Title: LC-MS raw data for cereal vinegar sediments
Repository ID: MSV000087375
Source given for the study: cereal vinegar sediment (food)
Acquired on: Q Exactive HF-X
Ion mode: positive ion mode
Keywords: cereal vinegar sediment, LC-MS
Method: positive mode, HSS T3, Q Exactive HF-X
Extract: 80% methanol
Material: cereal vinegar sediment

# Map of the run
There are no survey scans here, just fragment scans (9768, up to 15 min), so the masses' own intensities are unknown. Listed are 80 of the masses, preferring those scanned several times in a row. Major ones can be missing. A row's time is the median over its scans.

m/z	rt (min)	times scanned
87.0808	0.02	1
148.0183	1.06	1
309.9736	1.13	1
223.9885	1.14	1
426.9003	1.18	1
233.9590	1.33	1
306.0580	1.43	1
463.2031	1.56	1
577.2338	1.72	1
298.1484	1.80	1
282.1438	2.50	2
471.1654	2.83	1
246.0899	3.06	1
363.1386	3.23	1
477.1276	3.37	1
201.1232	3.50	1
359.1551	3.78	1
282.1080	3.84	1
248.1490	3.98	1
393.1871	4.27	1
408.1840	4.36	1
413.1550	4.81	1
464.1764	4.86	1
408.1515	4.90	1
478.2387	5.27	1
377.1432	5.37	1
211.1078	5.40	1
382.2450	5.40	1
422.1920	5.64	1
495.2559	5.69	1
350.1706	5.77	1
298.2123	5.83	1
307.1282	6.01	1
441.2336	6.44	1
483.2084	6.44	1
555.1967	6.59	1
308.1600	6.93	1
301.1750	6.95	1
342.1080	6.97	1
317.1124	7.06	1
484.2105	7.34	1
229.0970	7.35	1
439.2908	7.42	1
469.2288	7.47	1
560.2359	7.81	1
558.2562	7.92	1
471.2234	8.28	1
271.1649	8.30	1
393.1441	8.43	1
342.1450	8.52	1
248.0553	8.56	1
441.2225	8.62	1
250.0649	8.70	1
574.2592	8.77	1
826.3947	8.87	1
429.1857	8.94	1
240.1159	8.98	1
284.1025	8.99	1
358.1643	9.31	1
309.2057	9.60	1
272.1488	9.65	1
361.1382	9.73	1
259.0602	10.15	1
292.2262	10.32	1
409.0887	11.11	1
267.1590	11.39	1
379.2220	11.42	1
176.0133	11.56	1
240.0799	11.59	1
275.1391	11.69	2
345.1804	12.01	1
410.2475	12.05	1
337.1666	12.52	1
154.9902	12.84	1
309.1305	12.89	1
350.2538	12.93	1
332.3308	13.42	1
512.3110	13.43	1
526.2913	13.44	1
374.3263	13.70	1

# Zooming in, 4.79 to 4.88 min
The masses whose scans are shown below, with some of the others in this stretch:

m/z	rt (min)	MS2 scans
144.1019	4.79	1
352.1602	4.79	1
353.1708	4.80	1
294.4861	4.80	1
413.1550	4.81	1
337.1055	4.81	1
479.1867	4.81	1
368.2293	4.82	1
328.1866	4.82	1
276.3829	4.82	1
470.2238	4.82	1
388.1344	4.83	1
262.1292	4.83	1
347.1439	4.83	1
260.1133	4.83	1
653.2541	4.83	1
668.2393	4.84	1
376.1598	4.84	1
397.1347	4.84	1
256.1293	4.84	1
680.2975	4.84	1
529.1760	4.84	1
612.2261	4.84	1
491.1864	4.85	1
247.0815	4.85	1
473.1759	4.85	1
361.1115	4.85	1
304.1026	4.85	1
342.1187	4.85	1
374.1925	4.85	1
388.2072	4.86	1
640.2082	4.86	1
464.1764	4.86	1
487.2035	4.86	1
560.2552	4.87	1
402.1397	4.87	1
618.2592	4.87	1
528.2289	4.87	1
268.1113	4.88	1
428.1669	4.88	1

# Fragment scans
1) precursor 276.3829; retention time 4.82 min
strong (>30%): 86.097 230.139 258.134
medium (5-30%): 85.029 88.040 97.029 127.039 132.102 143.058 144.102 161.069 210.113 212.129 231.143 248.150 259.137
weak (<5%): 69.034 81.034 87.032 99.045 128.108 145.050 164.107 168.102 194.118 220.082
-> No confident match or formula.

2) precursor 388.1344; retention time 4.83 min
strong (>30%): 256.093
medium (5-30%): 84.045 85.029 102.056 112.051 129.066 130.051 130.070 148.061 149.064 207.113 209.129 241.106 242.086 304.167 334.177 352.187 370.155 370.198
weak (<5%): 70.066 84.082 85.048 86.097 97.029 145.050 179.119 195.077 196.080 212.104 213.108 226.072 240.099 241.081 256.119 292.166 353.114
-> Best ion formula, uncertain: C15H22N3O9+. Another ion of the same compound would help confirm this. Estimated probability 0.53.
Fragment ions: m/z 256.093 C10H14N3O5+ (C5H8O4 lost); m/z 212.104 C9H14N3O3+ (C6H8O6 lost); m/z 209.129 C11H17N2O2+ (C4H5NO7 lost); m/z 207.113 C11H15N2O2+ (C4H7NO7 lost); m/z 179.119 C10H15N2O+; m/z 148.061 C5H10NO4+; m/z 130.051 C5H8NO3+; m/z 129.066 C5H9N2O2+; m/z 112.051 C4H6N3O+; m/z 102.056 C4H8NO2+; m/z 85.029 C4H5O2+; m/z 84.045 C4H6NO+; m/z 70.066 C4H8N+

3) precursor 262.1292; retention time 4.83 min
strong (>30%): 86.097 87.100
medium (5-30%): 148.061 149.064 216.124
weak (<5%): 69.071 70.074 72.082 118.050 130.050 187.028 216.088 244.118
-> Ion C11H20NO6+, likely [M+H]+ of C11H19NO6; structure open. Estimated probability 0.86. Likely class: Carboxylic acids and derivatives.
Fragment ions: m/z 216.124 C10H18NO4+ (CH2O2 lost); m/z 148.061 C5H10NO4+ (C6H10O2 lost); m/z 86.097 C5H12N+ (C6H8O6 lost)

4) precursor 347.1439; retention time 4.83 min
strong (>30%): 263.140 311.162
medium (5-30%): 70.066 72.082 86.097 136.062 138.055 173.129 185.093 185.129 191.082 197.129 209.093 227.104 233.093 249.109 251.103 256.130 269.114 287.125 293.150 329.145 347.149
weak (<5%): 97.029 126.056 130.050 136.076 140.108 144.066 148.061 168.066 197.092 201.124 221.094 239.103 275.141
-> Mass differences fit C2H4O2 to 287.125. Fragments with one fitting formula: 173.129 C8H17N2O2+, 138.055 C7H8NO2+, 136.062 C5H6N5+, 86.097 C5H12N+, 72.082 C4H10N+.

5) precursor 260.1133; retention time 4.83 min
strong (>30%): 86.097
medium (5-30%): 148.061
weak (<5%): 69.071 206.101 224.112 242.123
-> Ranked ion formulas (unconfirmed): C11H18NO6+, score 0.43; C12H22NOS2+, score 0.23. Fragments with one fitting formula: 148.061 C5H10NO4+, 86.097 C5H12N+.

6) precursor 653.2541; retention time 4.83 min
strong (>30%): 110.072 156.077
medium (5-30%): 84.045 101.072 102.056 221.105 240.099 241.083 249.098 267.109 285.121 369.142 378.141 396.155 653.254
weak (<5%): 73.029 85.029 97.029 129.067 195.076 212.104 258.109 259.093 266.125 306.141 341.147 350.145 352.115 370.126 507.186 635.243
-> Best ion formula, uncertain: C26H37N8O12+. Estimated probability 0.88.
Fragment ions: m/z 653.254 precursor; m/z 378.141 C15H24NO10+; m/z 285.121 C11H17N4O5+; m/z 249.098 C10H17O7+; m/z 241.083 C10H13N2O5+; m/z 240.099 C10H14N3O4+; m/z 221.105 C10H13N4O2+; m/z 156.077 C6H10N3O2+; m/z 129.067 C5H9N2O2+; m/z 110.072 C5H8N3+; m/z 102.056 C4H8NO2+; m/z 101.072 C4H9N2O+; m/z 84.045 C4H6NO+

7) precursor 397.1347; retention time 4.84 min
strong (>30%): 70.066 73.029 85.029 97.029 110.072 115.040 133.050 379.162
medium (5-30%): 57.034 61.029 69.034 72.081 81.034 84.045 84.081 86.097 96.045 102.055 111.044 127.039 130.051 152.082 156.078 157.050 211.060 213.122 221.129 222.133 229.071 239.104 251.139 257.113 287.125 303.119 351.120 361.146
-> Mass differences fit C12H20O10 to 73.029. Fragments with one fitting formula: 156.078 C6H10N3O2+, 152.082 C7H10N3O+, 130.051 C5H8NO3+, 127.039 C6H7O3+, 115.040 C5H7O3+, 111.044 C6H7O2+, 110.072 C5H8N3+, 102.055 C4H8NO2+, 97.029 C5H5O2+, 96.045 C5H6NO+, 86.097 C5H12N+, 85.029 C4H5O2+, 84.081 C5H10N+, 84.045 C4H6NO+, 81.034 C5H5O+, 72.081 C4H10N+, 70.066 C4H8N+, 69.034 C4H5O+, 61.029 C2H5O2+, 57.034 C3H5O+.

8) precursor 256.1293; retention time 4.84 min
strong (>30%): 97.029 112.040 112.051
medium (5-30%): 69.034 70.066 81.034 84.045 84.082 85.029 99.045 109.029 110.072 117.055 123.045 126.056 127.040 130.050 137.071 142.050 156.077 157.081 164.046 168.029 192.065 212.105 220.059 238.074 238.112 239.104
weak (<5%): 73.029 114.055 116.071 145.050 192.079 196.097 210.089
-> Best ion formula, uncertain: C11H18N3O4+. Estimated probability 0.57.
Fragment ions: m/z 239.104 C11H15N2O4+ (NH3 lost); m/z 212.105 C9H14N3O3+ (C2H4O lost); m/z 210.089 C9H12N3O3+ (C2H6O lost); m/z 156.077 C6H10N3O2+ (C5H8O2 lost); m/z 142.050 C6H8NO3+ (C5H10N2O lost); m/z 137.071 C7H9N2O+ (C4H9NO3 lost); m/z 130.050 C5H8NO3+ (C6H10N2O lost); m/z 127.040 C6H7O3+ (C5H11N3O lost); m/z 126.056 C6H8NO2+ (C5H10N2O2 lost); m/z 123.045 C7H7O2+ (C4H11N3O2 lost); m/z 117.055 C5H9O3+ (C6H9N3O lost); m/z 116.071 C5H10NO2+ (C6H8N2O2 lost); m/z 112.051 C4H6N3O+ (C7H12O3 lost); m/z 112.040 C5H6NO2+ (C6H12N2O2 lost); m/z 110.072 C5H8N3+ (C6H10O4 lost); m/z 109.029 C6H5O2+ (C5H13N3O2 lost); m/z 99.045 C5H7O2+ (C6H11N3O2 lost); m/z 97.029 C5H5O2+ (C6H13N3O2 lost); m/z 85.029 C4H5O2+ (C7H13N3O2 lost); m/z 84.082 C5H10N+ (C6H8N2O4 lost); m/z 84.045 C4H6NO+ (C7H12N2O3 lost); m/z 81.034 C5H5O+ (C6H13N3O3 lost); m/z 73.029 C3H5O2+ (C8H13N3O2 lost); m/z 70.066 C4H8N+ (C7H10N2O4 lost); m/z 69.034 C4H5O+ (C7H13N3O3 lost)

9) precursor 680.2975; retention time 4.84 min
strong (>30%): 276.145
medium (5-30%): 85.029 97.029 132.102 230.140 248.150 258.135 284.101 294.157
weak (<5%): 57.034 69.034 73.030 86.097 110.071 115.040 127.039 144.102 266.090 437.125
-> Fragments with one fitting formula: 132.102 C6H14NO2+, 85.029 C4H5O2+.

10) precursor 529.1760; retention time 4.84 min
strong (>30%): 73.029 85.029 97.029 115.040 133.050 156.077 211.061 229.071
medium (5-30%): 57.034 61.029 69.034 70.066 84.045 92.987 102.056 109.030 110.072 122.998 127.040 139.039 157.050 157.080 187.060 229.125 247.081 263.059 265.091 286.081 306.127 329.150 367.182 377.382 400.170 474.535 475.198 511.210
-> Fragments with one fitting formula: 156.077 C6H10N3O2+, 133.050 C5H9O4+, 127.040 C6H7O3+, 115.040 C5H7O3+, 110.072 C5H8N3+, 102.056 C4H8NO2+, 97.029 C5H5O2+, 85.029 C4H5O2+, 84.045 C4H6NO+, 73.029 C3H5O2+, 70.066 C4H8N+, 69.034 C4H5O+, 61.029 C2H5O2+, 57.034 C3H5O+.

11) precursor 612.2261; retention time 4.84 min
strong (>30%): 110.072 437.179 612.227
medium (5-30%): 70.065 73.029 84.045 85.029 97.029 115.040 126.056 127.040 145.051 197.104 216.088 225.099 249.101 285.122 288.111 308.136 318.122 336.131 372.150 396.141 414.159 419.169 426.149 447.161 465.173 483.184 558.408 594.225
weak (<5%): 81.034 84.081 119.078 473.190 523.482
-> Fragments with one fitting formula: 127.040 C6H7O3+, 126.056 C6H8NO2+, 115.040 C5H7O3+, 110.072 C5H8N3+, 97.029 C5H5O2+, 85.029 C4H5O2+, 84.045 C4H6NO+, 73.029 C3H5O2+, 70.065 C4H8N+.

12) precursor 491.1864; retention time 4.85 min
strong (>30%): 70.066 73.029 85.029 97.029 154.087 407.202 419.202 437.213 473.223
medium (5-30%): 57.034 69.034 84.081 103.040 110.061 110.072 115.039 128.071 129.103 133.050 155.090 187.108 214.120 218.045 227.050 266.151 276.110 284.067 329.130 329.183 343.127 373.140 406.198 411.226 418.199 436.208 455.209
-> Best ion formula, uncertain: C20H31N2O12+. Another ion of the same compound would help confirm this. Estimated probability 0.57.
Fragment ions: m/z 373.140 C19H21N2O6+; m/z 343.127 C15H21NO8+•; m/z 276.110 C11H18NO7+; m/z 218.045 C11H8NO4+; m/z 187.108 C8H15N2O3+; m/z 154.087 C8H12NO2+; m/z 133.050 C5H9O4+; m/z 129.103 C6H13N2O+; m/z 128.071 C6H10NO2+; m/z 115.039 C5H7O3+; m/z 110.061 C6H8NO+; m/z 103.040 C4H7O3+; m/z 97.029 C5H5O2+; m/z 85.029 C4H5O2+; m/z 84.081 C5H10N+; m/z 73.029 C3H5O2+; m/z 70.066 C4H8N+; m/z 69.034 C4H5O+; m/z 57.034 C3H5O+

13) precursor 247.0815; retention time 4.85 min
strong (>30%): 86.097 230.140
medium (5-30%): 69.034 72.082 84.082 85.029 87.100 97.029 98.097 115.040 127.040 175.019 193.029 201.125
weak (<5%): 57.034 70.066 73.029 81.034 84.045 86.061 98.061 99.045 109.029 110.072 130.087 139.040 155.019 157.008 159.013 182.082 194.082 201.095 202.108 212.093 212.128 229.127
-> Fragments with one fitting formula: 127.040 C6H7O3+, 115.040 C5H7O3+, 97.029 C5H5O2+, 85.029 C4H5O2+, 84.082 C5H10N+, 72.082 C4H10N+.

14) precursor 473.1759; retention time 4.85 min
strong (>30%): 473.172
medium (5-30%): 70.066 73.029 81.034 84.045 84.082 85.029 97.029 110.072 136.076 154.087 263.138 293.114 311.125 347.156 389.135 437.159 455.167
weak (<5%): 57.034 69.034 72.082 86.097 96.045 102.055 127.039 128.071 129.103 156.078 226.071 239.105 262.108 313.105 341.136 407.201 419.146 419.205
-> Ranked ion formulas (unconfirmed): C20H29N2O11+, score 0.78. If right, neutral C20H28N2O11, [M+H]+. Assuming C20H29N2O11+: assigned ions: 455.167 C20H27N2O10+, 419.146 C20H23N2O8+, 389.135 C19H21N2O7+, 341.136 C15H21N2O7+, 313.105 C13H17N2O7+, 311.125 C14H19N2O6+, 293.114 C14H17N2O5+, 262.108 C14H16NO4+, 239.105 C11H15N2O4+, 154.087 C8H12NO2+, 136.076 C8H10NO+, 129.103 C6H13N2O+, 128.071 C6H10NO2+, 127.039 C6H7O3+, 102.055 C4H8NO2+, 97.029 C5H5O2+, 96.045 C5H6NO+, 86.097 C5H12N+, 85.029 C4H5O2+, 84.082 C5H10N+, 84.045 C4H6NO+, 81.034 C5H5O+, 73.029 C3H5O2+, 72.082 C4H10N+, 70.066 C4H8N+, 69.034 C4H5O+, 57.034 C3H5O+. Mass differences fit H2O to 455.167, C5H8O4 to 341.136, C6H10O5 to 311.125, C6H12O6 to 293.114.

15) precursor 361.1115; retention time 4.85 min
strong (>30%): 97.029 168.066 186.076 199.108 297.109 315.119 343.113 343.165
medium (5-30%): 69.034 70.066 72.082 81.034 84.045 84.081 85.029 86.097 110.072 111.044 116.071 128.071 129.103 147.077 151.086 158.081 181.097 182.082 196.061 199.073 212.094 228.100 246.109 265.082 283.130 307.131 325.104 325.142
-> Fragments with one fitting formula: 168.066 C8H10NO3+, 158.081 C7H12NO3+, 147.077 C5H11N2O3+, 129.103 C6H13N2O+, 128.071 C6H10NO2+, 116.071 C5H10NO2+, 111.044 C6H7O2+, 110.072 C5H8N3+, 97.029 C5H5O2+, 85.029 C4H5O2+, 84.081 C5H10N+, 84.045 C4H6NO+, 81.034 C5H5O+, 72.082 C4H10N+.

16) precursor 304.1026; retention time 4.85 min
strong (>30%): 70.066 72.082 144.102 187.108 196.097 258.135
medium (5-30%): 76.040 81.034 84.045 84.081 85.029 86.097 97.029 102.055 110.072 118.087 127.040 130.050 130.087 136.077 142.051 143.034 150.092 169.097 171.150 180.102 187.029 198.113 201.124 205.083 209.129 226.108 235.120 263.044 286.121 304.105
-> Ion C12H18NO8+, likely [M+H]+ of C12H17NO8; structure open. Estimated probability 0.82.
Fragment ions: m/z 304.105 precursor; m/z 226.108 C11H16NO4+ (CH2O4 lost); m/z 198.113 C10H16NO3+ (C2H2O5 lost); m/z 196.097 C10H14NO3+ (C2H4O5 lost); m/z 180.102 C10H14NO2+ (C2H4O6 lost); m/z 150.092 C9H12NO+ (C3H6O7 lost); m/z 144.102 C7H14NO2+ (C5H4O6 lost); m/z 143.034 C6H7O4+ (C6H11NO4 lost); m/z 142.051 C6H8NO3+ (C6H10O5 lost); m/z 136.077 C8H10NO+ (C4H8O7 lost); m/z 130.087 C6H12NO2+ (C6H6O6 lost); m/z 130.050 C5H8NO3+ (C7H10O5 lost); m/z 127.040 C6H7O3+ (C6H11NO5 lost); m/z 118.087 C5H12NO2+ (C7H6O6 lost); m/z 102.055 C4H8NO2+; m/z 97.029 C5H5O2+; m/z 86.097 C5H12N+; m/z 85.029 C4H5O2+; m/z 84.081 C5H10N+; m/z 84.045 C4H6NO+; m/z 81.034 C5H5O+; m/z 76.040 C2H6NO2+; m/z 72.082 C4H10N+; m/z 70.066 C4H8N+

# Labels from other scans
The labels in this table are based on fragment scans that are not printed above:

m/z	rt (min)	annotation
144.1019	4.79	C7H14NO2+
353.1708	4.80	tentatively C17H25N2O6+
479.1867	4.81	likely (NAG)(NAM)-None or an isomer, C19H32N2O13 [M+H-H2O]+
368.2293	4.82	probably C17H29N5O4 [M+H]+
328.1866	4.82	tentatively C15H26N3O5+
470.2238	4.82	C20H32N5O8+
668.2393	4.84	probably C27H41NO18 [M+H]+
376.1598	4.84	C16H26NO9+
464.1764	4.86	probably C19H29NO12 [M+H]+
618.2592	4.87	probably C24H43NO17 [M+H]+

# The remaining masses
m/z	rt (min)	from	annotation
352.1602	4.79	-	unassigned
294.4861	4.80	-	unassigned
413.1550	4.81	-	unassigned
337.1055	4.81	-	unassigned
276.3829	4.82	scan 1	unassigned
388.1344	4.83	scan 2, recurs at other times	tentatively C15H22N3O9+ (perhaps background, or a peak's tail)
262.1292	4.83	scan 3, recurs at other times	probably C11H19NO6 [M+H]+ (perhaps background, or a peak's tail)
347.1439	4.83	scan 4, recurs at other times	unassigned (perhaps background, or a peak's tail)
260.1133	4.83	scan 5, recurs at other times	unassigned (perhaps background, or a peak's tail)
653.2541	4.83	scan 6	tentatively C26H37N8O12+
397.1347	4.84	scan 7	unassigned
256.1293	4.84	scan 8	tentatively C11H18N3O4+
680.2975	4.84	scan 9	unassigned
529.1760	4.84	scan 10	unassigned
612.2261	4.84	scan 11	unassigned
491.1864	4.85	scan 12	tentatively C20H31N2O12+
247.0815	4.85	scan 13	unassigned
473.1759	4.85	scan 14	unassigned
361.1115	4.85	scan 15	unassigned
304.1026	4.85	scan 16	probably C12H17NO8 [M+H]+
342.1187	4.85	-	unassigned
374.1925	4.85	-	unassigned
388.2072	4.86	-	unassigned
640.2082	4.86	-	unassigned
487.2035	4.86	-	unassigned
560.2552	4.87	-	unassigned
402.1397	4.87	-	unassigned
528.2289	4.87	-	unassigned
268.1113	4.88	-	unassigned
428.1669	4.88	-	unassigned